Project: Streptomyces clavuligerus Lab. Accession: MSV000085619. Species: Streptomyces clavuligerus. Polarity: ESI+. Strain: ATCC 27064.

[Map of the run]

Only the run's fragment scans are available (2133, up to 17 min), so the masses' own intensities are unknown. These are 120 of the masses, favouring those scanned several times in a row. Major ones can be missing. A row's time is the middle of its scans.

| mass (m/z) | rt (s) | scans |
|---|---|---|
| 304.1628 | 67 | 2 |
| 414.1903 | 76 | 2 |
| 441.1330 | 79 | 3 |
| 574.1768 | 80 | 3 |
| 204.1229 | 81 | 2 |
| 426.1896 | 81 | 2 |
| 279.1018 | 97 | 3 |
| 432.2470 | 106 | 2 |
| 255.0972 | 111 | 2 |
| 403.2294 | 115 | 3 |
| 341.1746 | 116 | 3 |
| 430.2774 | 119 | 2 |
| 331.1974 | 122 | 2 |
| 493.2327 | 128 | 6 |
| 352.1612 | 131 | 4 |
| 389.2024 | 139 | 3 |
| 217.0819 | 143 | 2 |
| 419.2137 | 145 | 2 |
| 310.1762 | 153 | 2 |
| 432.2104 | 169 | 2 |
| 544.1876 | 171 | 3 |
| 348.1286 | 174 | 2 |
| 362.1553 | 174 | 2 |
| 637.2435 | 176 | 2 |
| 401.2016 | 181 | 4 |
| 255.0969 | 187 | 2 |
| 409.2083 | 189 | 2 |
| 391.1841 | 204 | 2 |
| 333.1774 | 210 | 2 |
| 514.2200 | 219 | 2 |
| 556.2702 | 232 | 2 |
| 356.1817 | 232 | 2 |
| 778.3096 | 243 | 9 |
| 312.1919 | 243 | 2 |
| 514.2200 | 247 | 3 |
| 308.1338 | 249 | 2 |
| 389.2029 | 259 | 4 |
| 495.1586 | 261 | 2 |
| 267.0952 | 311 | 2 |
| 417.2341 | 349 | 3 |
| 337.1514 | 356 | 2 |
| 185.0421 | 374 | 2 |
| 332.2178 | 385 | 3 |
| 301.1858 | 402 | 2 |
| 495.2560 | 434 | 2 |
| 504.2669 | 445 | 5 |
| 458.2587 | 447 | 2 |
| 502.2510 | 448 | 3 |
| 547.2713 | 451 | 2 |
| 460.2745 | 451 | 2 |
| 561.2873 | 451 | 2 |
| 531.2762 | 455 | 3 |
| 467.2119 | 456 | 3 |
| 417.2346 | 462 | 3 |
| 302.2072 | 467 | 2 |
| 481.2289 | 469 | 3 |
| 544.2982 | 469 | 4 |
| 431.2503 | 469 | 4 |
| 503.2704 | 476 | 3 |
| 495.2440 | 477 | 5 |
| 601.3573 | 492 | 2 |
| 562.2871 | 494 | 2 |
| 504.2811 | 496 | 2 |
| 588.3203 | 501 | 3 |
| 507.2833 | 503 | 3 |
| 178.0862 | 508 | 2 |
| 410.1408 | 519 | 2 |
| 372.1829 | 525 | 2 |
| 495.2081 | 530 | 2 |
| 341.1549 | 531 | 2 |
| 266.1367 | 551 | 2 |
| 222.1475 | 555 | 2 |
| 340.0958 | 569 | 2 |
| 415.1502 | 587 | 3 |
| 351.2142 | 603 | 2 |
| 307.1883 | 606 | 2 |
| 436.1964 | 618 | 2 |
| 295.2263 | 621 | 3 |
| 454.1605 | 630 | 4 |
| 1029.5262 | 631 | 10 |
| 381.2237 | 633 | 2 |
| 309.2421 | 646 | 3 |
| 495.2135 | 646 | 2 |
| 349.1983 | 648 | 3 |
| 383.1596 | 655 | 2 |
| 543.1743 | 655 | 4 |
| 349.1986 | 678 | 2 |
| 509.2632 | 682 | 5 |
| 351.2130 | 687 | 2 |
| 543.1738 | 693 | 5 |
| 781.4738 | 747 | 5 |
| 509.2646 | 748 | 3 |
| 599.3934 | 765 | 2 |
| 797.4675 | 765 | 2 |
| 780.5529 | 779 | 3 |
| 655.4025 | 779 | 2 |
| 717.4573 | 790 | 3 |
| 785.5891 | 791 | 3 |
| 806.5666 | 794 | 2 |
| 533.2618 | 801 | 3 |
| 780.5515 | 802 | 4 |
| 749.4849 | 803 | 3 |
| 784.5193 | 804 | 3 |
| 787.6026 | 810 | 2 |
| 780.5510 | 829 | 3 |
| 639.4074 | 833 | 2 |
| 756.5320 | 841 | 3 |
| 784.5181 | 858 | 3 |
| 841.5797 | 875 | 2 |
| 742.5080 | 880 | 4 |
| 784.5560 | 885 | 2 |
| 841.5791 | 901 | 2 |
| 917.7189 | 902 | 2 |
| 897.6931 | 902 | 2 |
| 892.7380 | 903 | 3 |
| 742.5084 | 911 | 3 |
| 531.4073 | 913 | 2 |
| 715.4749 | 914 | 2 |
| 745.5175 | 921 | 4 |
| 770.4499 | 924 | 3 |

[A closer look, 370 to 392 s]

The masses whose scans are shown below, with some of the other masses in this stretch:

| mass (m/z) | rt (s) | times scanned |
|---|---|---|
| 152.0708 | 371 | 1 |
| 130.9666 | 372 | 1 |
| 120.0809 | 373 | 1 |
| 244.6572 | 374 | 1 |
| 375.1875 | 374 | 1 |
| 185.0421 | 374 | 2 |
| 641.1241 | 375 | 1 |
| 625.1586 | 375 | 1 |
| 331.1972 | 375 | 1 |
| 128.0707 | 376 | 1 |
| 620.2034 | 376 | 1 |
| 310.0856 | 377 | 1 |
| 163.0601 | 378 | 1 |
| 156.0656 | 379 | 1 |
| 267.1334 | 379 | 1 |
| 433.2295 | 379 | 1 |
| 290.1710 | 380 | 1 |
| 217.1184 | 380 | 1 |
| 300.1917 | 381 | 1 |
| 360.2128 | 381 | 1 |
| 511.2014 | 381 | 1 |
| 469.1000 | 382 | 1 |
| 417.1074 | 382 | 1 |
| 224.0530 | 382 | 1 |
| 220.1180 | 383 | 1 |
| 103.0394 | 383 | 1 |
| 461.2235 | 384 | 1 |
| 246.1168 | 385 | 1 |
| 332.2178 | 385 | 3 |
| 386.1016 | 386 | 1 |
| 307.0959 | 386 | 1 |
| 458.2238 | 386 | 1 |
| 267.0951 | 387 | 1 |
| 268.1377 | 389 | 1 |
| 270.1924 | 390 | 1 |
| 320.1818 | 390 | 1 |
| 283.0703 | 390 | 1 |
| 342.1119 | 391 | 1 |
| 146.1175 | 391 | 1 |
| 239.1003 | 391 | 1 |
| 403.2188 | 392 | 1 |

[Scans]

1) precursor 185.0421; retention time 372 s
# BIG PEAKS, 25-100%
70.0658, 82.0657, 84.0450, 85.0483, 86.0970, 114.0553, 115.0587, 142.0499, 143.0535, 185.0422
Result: Unknown.

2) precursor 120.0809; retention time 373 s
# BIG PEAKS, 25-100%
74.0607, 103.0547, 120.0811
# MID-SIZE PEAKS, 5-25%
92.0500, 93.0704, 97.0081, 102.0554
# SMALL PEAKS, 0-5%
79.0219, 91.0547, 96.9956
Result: The ion is C8H10N+. May be an in-source fragment.

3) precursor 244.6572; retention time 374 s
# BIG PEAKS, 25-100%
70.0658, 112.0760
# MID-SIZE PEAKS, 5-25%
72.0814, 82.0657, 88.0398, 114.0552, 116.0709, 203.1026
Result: No confident match or formula.

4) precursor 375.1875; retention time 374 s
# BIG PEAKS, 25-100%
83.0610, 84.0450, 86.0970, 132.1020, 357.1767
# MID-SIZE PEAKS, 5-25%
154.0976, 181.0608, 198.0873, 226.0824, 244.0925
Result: Tentatively Gln-Asp-Ile, CCC(C)C(NC(=O)C(CC(=O)O)NC(=O)C(N)CCC(N)=O)C(=O)O or a related isomer (C15H26N4O7, [M+H]+). Likely class: Carboxylic acids and derivatives.
Assigned peaks: 83.0610 C4H7N2+; 84.0450 C4H6NO+; 86.0970 C5H12N+; 132.1020 C6H14NO2+; 154.0976 C7H12N3O+; 181.0608 C8H9N2O3+; 198.0873 C8H12N3O3+; 226.0824 C9H12N3O4+; 244.0925 C9H14N3O5+; 357.1767 C15H25N4O6+ loss of H2O

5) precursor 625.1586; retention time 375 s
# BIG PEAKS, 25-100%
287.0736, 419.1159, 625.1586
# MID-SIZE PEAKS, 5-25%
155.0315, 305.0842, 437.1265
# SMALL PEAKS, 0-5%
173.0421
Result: Tentatively Ribocitrin, O=C(O)CCC(CC(=O)O)(OC1OC(CO)C(OC2OC(CO)C(O)C2OC2OC(CO)C(O)C2O)C1O)C(=O)O or a related isomer (C22H34O19, [M+Na]+). Likely class: Organooxygen compounds.
Possible structures for C22H34O19 [M+Na]+ (probability): Ribocitrin, O=C(O)CCC(CC(=O)O)(OC1OC(CO)C(OC2OC(CO)C(O)C2OC2OC(CO)C(O)C2O)C1O)C(=O)O 0.46; O=C(O)CCC(CC(=O)O)(OC1OC(CO)C(OC2OC(CO)C(O)C2O)C1OC1OC(CO)C(O)C1O)C(=O)O 0.18; none of these 0.36
Assigned peaks: 155.0315 C5H8NaO4+; 173.0421 C5H10NaO5+; 287.0736 C10H16NaO8+; 305.0842 C10H18NaO9+; 419.1159 C15H24NaO12+; 437.1265 C15H26NaO13+; 625.1586 C22H34NaO19+ (precursor)

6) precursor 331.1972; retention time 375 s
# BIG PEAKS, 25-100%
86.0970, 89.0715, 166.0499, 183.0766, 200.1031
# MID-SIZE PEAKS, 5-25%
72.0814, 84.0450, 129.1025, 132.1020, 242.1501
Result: C14H27N4O5+; most likely C14H26N4O5 as [M+H]+. No structure assigned. Likely class: Polypeptides.
Assigned peaks: 72.0814 C4H10N+; 84.0450 C4H6NO+; 86.0970 C5H12N+; 89.0715 C3H9N2O+; 129.1025 C6H13N2O+; 132.1020 C6H14NO2+; 166.0499 C8H8NO3+; 183.0766 C8H11N2O3+; 200.1031 C8H14N3O3+; 242.1501 C11H20N3O3+ loss of C3H7NO2

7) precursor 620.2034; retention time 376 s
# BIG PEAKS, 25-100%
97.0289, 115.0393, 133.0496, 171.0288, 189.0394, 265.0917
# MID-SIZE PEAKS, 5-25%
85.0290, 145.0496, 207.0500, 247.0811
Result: Elutes with scan 5, and together they fit one molecule, C22H34O19, as [M+Na]+ there and [M+NH4]+ here. The ion is then C22H38NO19+.
Possible structures for C22H34O19 [M+NH4]+ (probability): Ribocitrin, O=C(O)CCC(CC(=O)O)(OC1OC(CO)C(OC2OC(CO)C(O)C2OC2OC(CO)C(O)C2O)C1O)C(=O)O 0.43; O=C(O)CCC(CC(=O)O)(OC1OC(CO)C(OC2OC(CO)C(O)C2O)C1OC1OC(CO)C(O)C1O)C(=O)O 0.11; none of these 0.46
Assigned peaks: 85.0290 C4H5O2+; 97.0289 C5H5O2+; 115.0393 C5H7O3+; 133.0496 C5H9O4+; 145.0496 C6H9O4+; 171.0288 C7H7O5+; 189.0394 C7H9O6+; 207.0500 C7H11O7+; 247.0811 C10H15O7+; 265.0917 C10H17O8+

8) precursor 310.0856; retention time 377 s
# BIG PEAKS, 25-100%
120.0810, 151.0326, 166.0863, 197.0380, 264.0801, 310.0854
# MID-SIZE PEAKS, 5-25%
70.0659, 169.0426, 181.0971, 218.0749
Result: C13H16N3O4S+; most likely C13H15N3O4S as [M+H]+. No structure assigned.
Assigned peaks: 70.0659 C4H8N+; 120.0810 C8H10N+; 151.0326 C7H7N2S+; 166.0863 C9H12NO2+; 169.0426 C7H9N2OS+; 181.0971 C9H13N2O2+; 197.0380 C8H9N2O2S+; 218.0749 C11H12N3S+ loss of C2H4O4; 264.0801 C12H14N3O2S+ loss of CH2O2; 310.0854 C13H16N3O4S+ (precursor)

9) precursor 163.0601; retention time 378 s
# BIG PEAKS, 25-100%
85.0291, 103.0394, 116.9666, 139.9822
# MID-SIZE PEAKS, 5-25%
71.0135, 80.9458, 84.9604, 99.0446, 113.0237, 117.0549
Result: The ion is C6H11O5+.

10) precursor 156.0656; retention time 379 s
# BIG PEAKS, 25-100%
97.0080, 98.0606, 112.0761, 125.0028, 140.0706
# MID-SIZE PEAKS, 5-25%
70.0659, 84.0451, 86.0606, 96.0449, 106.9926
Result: The ion is C7H10NO3+.

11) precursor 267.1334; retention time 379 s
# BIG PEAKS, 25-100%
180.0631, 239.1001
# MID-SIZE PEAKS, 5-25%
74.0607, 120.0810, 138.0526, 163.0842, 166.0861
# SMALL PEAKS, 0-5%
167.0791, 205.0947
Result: The ion is C13H19N2O4+. Much of the strong signal is not assigned to this ion.

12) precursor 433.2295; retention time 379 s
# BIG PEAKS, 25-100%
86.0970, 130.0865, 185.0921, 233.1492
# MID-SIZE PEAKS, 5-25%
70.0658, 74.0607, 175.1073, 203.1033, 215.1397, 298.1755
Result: Best ion formula, uncertain: C18H33N4O8+.
Assigned peaks: 70.0658 C4H8N+; 74.0607 C3H8NO+; 86.0970 C5H12N+; 130.0865 C6H12NO2+; 175.1073 C7H15N2O3+; 185.0921 C8H13N2O3+; 203.1033 C8H15N2O4+; 215.1397 C10H19N2O3+; 233.1492 C10H21N2O4+

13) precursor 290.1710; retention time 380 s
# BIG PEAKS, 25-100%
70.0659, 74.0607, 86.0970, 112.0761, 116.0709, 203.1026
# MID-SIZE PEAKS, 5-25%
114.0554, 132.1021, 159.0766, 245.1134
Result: Best ion formula, uncertain: C12H24N3O5+.
Assigned peaks: 70.0659 C4H8N+; 74.0607 C3H8NO+; 86.0970 C5H12N+; 112.0761 C6H10NO+; 114.0554 C5H8NO2+; 116.0709 C5H10NO2+; 132.1021 C6H14NO2+; 159.0766 C6H11N2O3+; 203.1026 C8H15N2O4+ loss of C4H9NO; 245.1134 C10H17N2O5+ loss of C2H7N

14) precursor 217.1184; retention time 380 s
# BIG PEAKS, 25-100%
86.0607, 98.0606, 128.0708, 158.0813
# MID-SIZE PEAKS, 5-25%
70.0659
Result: C9H17N2O4+; most likely C9H16N2O4 as [M+H]+. No structure assigned.
Possible structures for C9H16N2O4 [M+H]+ (probability): CC(=O)NCCCC(=O)NC(C)C(=O)O (in silico) 0.09; 4-(3-acetamidopropanoylamino)butanoic acid, CC(=O)NCCC(=O)NCCCC(=O)O (in silico) 0.06; none of these 0.85
Assigned peaks: 70.0659 C4H8N+; 86.0607 C4H8NO+; 98.0606 C5H8NO+; 128.0708 C6H10NO2+ loss of C3H7NO2; 158.0813 C7H12NO3+ loss of C2H5NO

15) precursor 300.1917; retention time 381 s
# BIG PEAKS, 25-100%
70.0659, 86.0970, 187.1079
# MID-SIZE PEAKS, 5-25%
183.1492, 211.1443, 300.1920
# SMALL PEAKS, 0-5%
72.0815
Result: C14H26N3O4+; most likely C14H25N3O4 as [M+H]+. No structure assigned. Likely class: Carboxylic acids and derivatives.
Possible structures for C14H25N3O4 [M+H]+ (probability): Ile-Pro-Ala, CCC(C)C(N)C(=O)N1CCCC1C(=O)NC(C)C(=O)O 0.16; Leu-Pro-Ala, CC(C)CC(N)C(=O)N1CCCC1C(=O)NC(C)C(=O)O 0.11; none of these 0.73
Assigned peaks: 70.0659 C4H8N+; 72.0815 C4H10N+; 86.0970 C5H12N+; 183.1492 C10H19N2O+; 187.1079 C8H15N2O3+; 211.1443 C11H19N2O2+ loss of C3H7NO2; 300.1920 C14H26N3O4+ (precursor)

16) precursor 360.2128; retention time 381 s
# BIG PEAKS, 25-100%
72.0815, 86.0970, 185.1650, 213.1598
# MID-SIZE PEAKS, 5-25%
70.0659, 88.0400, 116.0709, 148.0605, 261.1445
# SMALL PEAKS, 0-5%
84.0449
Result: Tentatively Ile-Val-Glu, CCC(C)C(N)C(=O)NC(C(=O)NC(CCC(=O)O)C(=O)O)C(C)C or a related isomer (C16H29N3O6, [M+H]+). Likely class: Polypeptides.
Possible structures for C16H29N3O6 [M+H]+ (probability): Ile-Val-Glu, CCC(C)C(N)C(=O)NC(C(=O)NC(CCC(=O)O)C(=O)O)C(C)C 0.32; Leu-Val-Glu, CC(C)CC(N)C(=O)NC(C(=O)NC(CCC(=O)O)C(=O)O)C(C)C 0.06; Val-Ile-Glu, CCC(C)C(NC(=O)C(N)C(C)C)C(=O)NC(CCC(=O)O)C(=O)O 0.04; none of these 0.58
Assigned peaks: 70.0659 C4H8N+; 72.0815 C4H10N+; 84.0449 C4H6NO+; 86.0970 C5H12N+; 88.0400 C3H6NO2+; 116.0709 C5H10NO2+; 148.0605 C5H10NO4+; 185.1650 C10H21N2O+; 213.1598 C11H21N2O2+; 261.1445 C11H21N2O5+ loss of C5H9NO

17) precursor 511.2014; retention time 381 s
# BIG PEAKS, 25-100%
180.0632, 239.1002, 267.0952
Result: Best ion formula, uncertain: C20H32N4NaO10+.
Assigned peaks: 180.0632 C7H11NNaO3+; 239.1002 C9H16N2NaO4+; 267.0952 C10H16N2NaO5+

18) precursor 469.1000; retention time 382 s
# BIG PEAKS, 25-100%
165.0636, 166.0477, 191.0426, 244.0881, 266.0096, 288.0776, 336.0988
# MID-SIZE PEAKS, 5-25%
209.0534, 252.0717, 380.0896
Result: Likely Cephamycin C, COC1(NC(=O)CCCC(N)C(=O)O)C(=O)N2C(C(=O)O)=C(COC(N)=O)CSC21 or a close isomer (C16H22N4O9S, [M+Na]+).
Possible structures for C16H22N4O9S [M+Na]+ (probability): Cephamycin C, COC1(NC(=O)CCCC(N)C(=O)O)C(=O)N2C(C(=O)O)=C(COC(N)=O)CSC21 0.43; COC1C(=O)N2C(C(=O)O)=C(COC(N)=O)C(NC(=O)CCCC(N)C(=O)O)SC12 0.04; none of these 0.53
Assigned peaks: 165.0636 C6H10N2NaO2+; 166.0477 C6H9NNaO3+; 191.0426 C7H8N2NaO3+; 209.0534 C7H10N2NaO4+; 252.0717 C8H14NO8+; 288.0776 C12H15N3NaO2S+; 336.0988 C13H19N3NaO4S+; 380.0896 C14H19N3NaO6S+ loss of C2H3NO3

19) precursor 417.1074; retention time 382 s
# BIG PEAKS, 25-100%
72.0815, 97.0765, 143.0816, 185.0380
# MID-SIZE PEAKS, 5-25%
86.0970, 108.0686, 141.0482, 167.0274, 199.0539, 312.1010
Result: Tentatively O-Carbamoyl-deacetylcephalosporin C, NC(=O)OCC1=C(C(=O)O)N2C(=O)C(NC(=O)CCCC(N)C(=O)O)C2SC1 or a related isomer (C15H20N4O8S, [M+H]+). Likely class: Lactams.
Possible structures for C15H20N4O8S [M+H]+ (probability): O-Carbamoyl-deacetylcephalosporin C, NC(=O)OCC1=C(C(=O)O)N2C(=O)C(NC(=O)CCCC(N)C(=O)O)C2SC1 0.42; none of these 0.58
Assigned peaks: 72.0815 C4H10N+; 86.0970 C5H12N+; 97.0765 C5H9N2+; 108.0686 C6H8N2+•; 141.0482 C6H9N2S+; 143.0816 C6H11N2O2+; 167.0274 C7H7N2OS+; 199.0539 C8H11N2O2S+; 312.1010 C13H18N3O4S+

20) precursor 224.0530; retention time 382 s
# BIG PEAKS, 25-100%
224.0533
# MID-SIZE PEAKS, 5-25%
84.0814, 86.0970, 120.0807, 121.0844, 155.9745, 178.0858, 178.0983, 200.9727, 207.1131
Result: The ion is C8H11NNaO5+. This ion alone may not settle the call.

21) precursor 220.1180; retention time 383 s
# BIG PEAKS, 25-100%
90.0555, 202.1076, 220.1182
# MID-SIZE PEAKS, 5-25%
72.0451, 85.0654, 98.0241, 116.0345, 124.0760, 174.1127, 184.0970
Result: [M+H]+, C9H17NO5, CC(C)(CO)C(O)C(=O)NCCC(=O)O, pantothenic acid [level 2]. Class: Organic oxygen compounds / Organooxygen compounds.
Assigned peaks: 72.0451 C3H6NO+; 85.0654 C5H9O+; 90.0555 C3H8NO2+; 98.0241 C4H4NO2+; 116.0345 C4H6NO3+; 124.0760 C7H10NO+; 174.1127 C8H16NO3+ loss of CH2O2; 184.0970 C9H14NO3+ loss of 2 H2O; 202.1076 C9H16NO4+ loss of H2O; 220.1182 C9H18NO5+ (precursor)

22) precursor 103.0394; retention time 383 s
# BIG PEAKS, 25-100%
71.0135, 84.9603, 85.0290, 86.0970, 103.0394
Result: Precursor loses H2O to 85.0290, CH4O to 71.0135. Small ions: 85.0290 C4H5O2+.

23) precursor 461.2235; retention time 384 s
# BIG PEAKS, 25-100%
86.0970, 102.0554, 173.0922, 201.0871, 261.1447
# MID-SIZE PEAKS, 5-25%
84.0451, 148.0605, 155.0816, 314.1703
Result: C19H33N4O9+; most likely C19H32N4O9 as [M+H]+. No structure assigned. Likely class: Polypeptides.
Assigned peaks: 84.0451 C4H6NO+; 86.0970 C5H12N+; 102.0554 C4H8NO2+; 148.0605 C5H10NO4+; 155.0816 C7H11N2O2+; 173.0922 C7H13N2O3+; 201.0871 C8H13N2O4+; 261.1447 C11H21N2O5+

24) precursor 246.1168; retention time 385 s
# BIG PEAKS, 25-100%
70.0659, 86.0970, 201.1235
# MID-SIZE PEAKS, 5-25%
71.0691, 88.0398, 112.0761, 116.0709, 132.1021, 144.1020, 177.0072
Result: Best ion formula, uncertain: C10H17N2O5+. What was isolated is the M+1 isotope of that ion.

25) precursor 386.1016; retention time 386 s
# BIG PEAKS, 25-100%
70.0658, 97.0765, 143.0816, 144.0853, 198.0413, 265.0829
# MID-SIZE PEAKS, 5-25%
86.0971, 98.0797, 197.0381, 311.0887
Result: Small ions: 143.0816 C6H11N2O2+, 97.0765 C5H9N2+, 86.0971 C5H12N+.

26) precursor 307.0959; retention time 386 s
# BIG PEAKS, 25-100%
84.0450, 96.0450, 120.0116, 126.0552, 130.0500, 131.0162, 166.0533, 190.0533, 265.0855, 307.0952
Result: C11H19N2O6S+; most likely C11H18N2O6S as [M+H]+. No structure assigned. Likely class: Carboxylic acids and derivatives.
Assigned peaks: 84.0450 C4H6NO+; 96.0450 C5H6NO+; 120.0116 C3H6NO2S+; 126.0552 C6H8NO2+; 130.0500 C5H8NO3+; 131.0162 C5H7O2S+; 166.0533 C5H12NO3S+; 190.0533 C7H12NO3S+; 265.0855 C9H17N2O5S+ loss of C2H2O; 307.0952 C11H19N2O6S+ (precursor)

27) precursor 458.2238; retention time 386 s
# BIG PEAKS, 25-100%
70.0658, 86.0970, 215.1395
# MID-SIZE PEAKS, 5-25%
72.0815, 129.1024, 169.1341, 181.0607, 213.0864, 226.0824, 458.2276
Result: C19H32N5O8+; most likely C19H31N5O8 as [M+H]+. No structure assigned.
Possible structures for C19H31N5O8 [M+H]+ (probability): CC(C)C(NC(=O)C1CCCN1C(=O)C(CC(=O)O)NC(=O)C(N)CCC(N)=O)C(=O)O (in silico) 0.11; none of these 0.89
Assigned peaks: 70.0658 C4H8N+; 72.0815 C4H10N+; 86.0970 C5H12N+; 129.1024 C6H13N2O+; 169.1341 C9H17N2O+; 181.0607 C8H9N2O3+; 215.1395 C10H19N2O3+; 226.0824 C9H12N3O4+; 458.2276 C19H32N5O8+ (precursor)

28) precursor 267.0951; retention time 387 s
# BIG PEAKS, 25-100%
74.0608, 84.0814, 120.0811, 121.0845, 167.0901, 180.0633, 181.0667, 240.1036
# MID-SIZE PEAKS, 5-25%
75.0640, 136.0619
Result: The ion is C10H16N2NaO5+. This ion alone may not settle the call.

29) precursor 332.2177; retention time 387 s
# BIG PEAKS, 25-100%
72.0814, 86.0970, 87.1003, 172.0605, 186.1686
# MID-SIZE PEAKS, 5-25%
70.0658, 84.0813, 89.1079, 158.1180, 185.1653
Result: C15H30N3O5+; most likely C15H29N3O5 as [M+H]+. No structure assigned.
Assigned peaks: 70.0658 C4H8N+; 72.0814 C4H10N+; 84.0813 C5H10N+; 86.0970 C5H12N+; 89.1079 C4H13N2+; 158.1180 C8H16NO2+; 172.0605 C7H10NO4+; 185.1653 C10H21N2O+

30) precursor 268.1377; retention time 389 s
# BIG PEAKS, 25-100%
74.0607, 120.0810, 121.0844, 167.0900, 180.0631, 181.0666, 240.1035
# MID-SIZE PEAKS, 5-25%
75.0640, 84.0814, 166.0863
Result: Small ions: 120.0810 C8H10N+, 84.0814 C5H10N+.

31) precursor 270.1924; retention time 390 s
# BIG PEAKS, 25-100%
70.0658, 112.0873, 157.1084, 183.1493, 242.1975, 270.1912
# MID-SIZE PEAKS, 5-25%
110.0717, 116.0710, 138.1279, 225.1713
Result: Tentatively cyclo(L-Leu-Arg), CC(C)CC1NC(=O)C(CCCNC(=N)N)NC1=O or a related isomer (C12H23N5O2, [M+H]+). Likely class: Carboxylic acids and derivatives.
Assigned peaks: 70.0658 C4H8N+; 110.0717 C5H8N3+; 112.0873 C5H10N3+; 116.0710 C5H10NO2+; 138.1279 C9H16N+; 157.1084 C6H13N4O+; 183.1493 C10H19N2O+ loss of C2H5N3O; 225.1713 C11H21N4O+ loss of CH3NO; 242.1975 C11H24N5O+ loss of CO; 270.1912 C12H24N5O2+ (precursor)

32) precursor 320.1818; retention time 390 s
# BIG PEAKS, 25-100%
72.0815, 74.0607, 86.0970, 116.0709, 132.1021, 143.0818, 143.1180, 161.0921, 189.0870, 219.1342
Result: C13H26N3O6+; most likely C13H25N3O6 as [M+H]+. No structure assigned. Likely class: Polypeptides.
Assigned peaks: 72.0815 C4H10N+; 74.0607 C3H8NO+; 86.0970 C5H12N+; 116.0709 C5H10NO2+; 132.1021 C6H14NO2+; 143.0818 C6H11N2O2+; 143.1180 C7H15N2O+; 161.0921 C6H13N2O3+; 189.0870 C7H13N2O4+; 219.1342 C9H19N2O4+

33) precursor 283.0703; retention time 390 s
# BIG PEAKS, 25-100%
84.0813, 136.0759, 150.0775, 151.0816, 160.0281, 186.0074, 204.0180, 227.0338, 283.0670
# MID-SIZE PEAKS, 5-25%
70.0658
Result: Small ions: 150.0775 C6H8N5+, 136.0759 C8H10NO+, 84.0813 C5H10N+.

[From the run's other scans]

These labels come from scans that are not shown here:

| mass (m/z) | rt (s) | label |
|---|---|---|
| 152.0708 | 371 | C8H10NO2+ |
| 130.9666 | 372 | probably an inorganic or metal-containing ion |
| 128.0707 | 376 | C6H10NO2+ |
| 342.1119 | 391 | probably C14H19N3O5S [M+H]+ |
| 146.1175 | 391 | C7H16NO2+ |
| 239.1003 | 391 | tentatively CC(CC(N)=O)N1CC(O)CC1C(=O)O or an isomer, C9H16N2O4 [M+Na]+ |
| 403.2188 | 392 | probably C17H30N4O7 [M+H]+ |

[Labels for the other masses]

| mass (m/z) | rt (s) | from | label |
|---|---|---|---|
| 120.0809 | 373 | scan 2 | probably C8H10N+ |
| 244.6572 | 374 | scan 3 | unlabelled |
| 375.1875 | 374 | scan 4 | tentatively Gln-Asp-Ile or an isomer, C15H26N4O7 [M+H]+ |
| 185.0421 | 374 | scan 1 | unlabelled |
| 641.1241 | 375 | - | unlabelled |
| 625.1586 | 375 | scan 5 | tentatively Ribocitrin or an isomer, C22H34O19 [M+Na]+ |
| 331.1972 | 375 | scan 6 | probably C14H26N4O5 [M+H]+ |
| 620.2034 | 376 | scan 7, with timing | probably [M+NH4]+ of the molecule that gives 625.1586 (tentatively Ribocitrin or an isomer) |
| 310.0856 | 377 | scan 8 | probably C13H15N3O4S [M+H]+ |
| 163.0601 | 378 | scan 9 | probably C6H11O5+ |
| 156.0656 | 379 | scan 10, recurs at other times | probably C7H10NO3+ (perhaps background, or a peak's tail) |
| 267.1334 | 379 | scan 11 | probably C13H19N2O4+ (the spectrum may be mixed) |
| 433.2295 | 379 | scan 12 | tentatively C18H33N4O8+ |
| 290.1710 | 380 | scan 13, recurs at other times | tentatively C12H24N3O5+ (perhaps background, or a peak's tail) |
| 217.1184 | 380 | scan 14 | probably C9H16N2O4 [M+H]+ |
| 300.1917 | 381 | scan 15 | probably C14H25N3O4 [M+H]+ |
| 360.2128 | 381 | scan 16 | tentatively Ile-Val-Glu or an isomer, C16H29N3O6 [M+H]+ |
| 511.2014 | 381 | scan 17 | tentatively C20H32N4NaO10+ |
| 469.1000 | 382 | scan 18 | likely Cephamycin C or an isomer, C16H22N4O9S [M+Na]+ |
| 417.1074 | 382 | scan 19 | tentatively O-Carbamoyl-deacetylcephalosporin C or an isomer, C15H20N4O8S [M+H]+ |
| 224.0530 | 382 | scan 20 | probably C8H11NNaO5+ |
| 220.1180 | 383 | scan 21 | putatively pantothenic acid, C9H17NO5 [M+H]+ |
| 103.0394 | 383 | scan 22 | unlabelled |
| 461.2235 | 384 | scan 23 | probably C19H32N4O9 [M+H]+ |
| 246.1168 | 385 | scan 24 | perhaps an isotope peak of C10H17N2O5+ |
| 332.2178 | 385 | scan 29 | probably C15H29N3O5 [M+H]+ |
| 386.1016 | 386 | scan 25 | unlabelled |
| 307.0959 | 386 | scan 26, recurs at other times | probably C11H18N2O6S [M+H]+ (perhaps background, or a peak's tail) |
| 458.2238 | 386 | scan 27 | probably C19H31N5O8 [M+H]+ |
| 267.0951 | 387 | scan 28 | probably C10H16N2NaO5+ |
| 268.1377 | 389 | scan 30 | unlabelled |
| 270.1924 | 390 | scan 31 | tentatively cyclo(L-Leu-Arg) or an isomer, C12H23N5O2 [M+H]+ |
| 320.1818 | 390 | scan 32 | probably C13H25N3O6 [M+H]+ |
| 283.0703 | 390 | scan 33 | unlabelled |

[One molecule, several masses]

- At 375 s, 2 masses probably come from one molecule, tentatively Ribocitrin or an isomer (C22H34O19): 625.1586 [M+Na]+ and 620.2034 [M+NH4]+.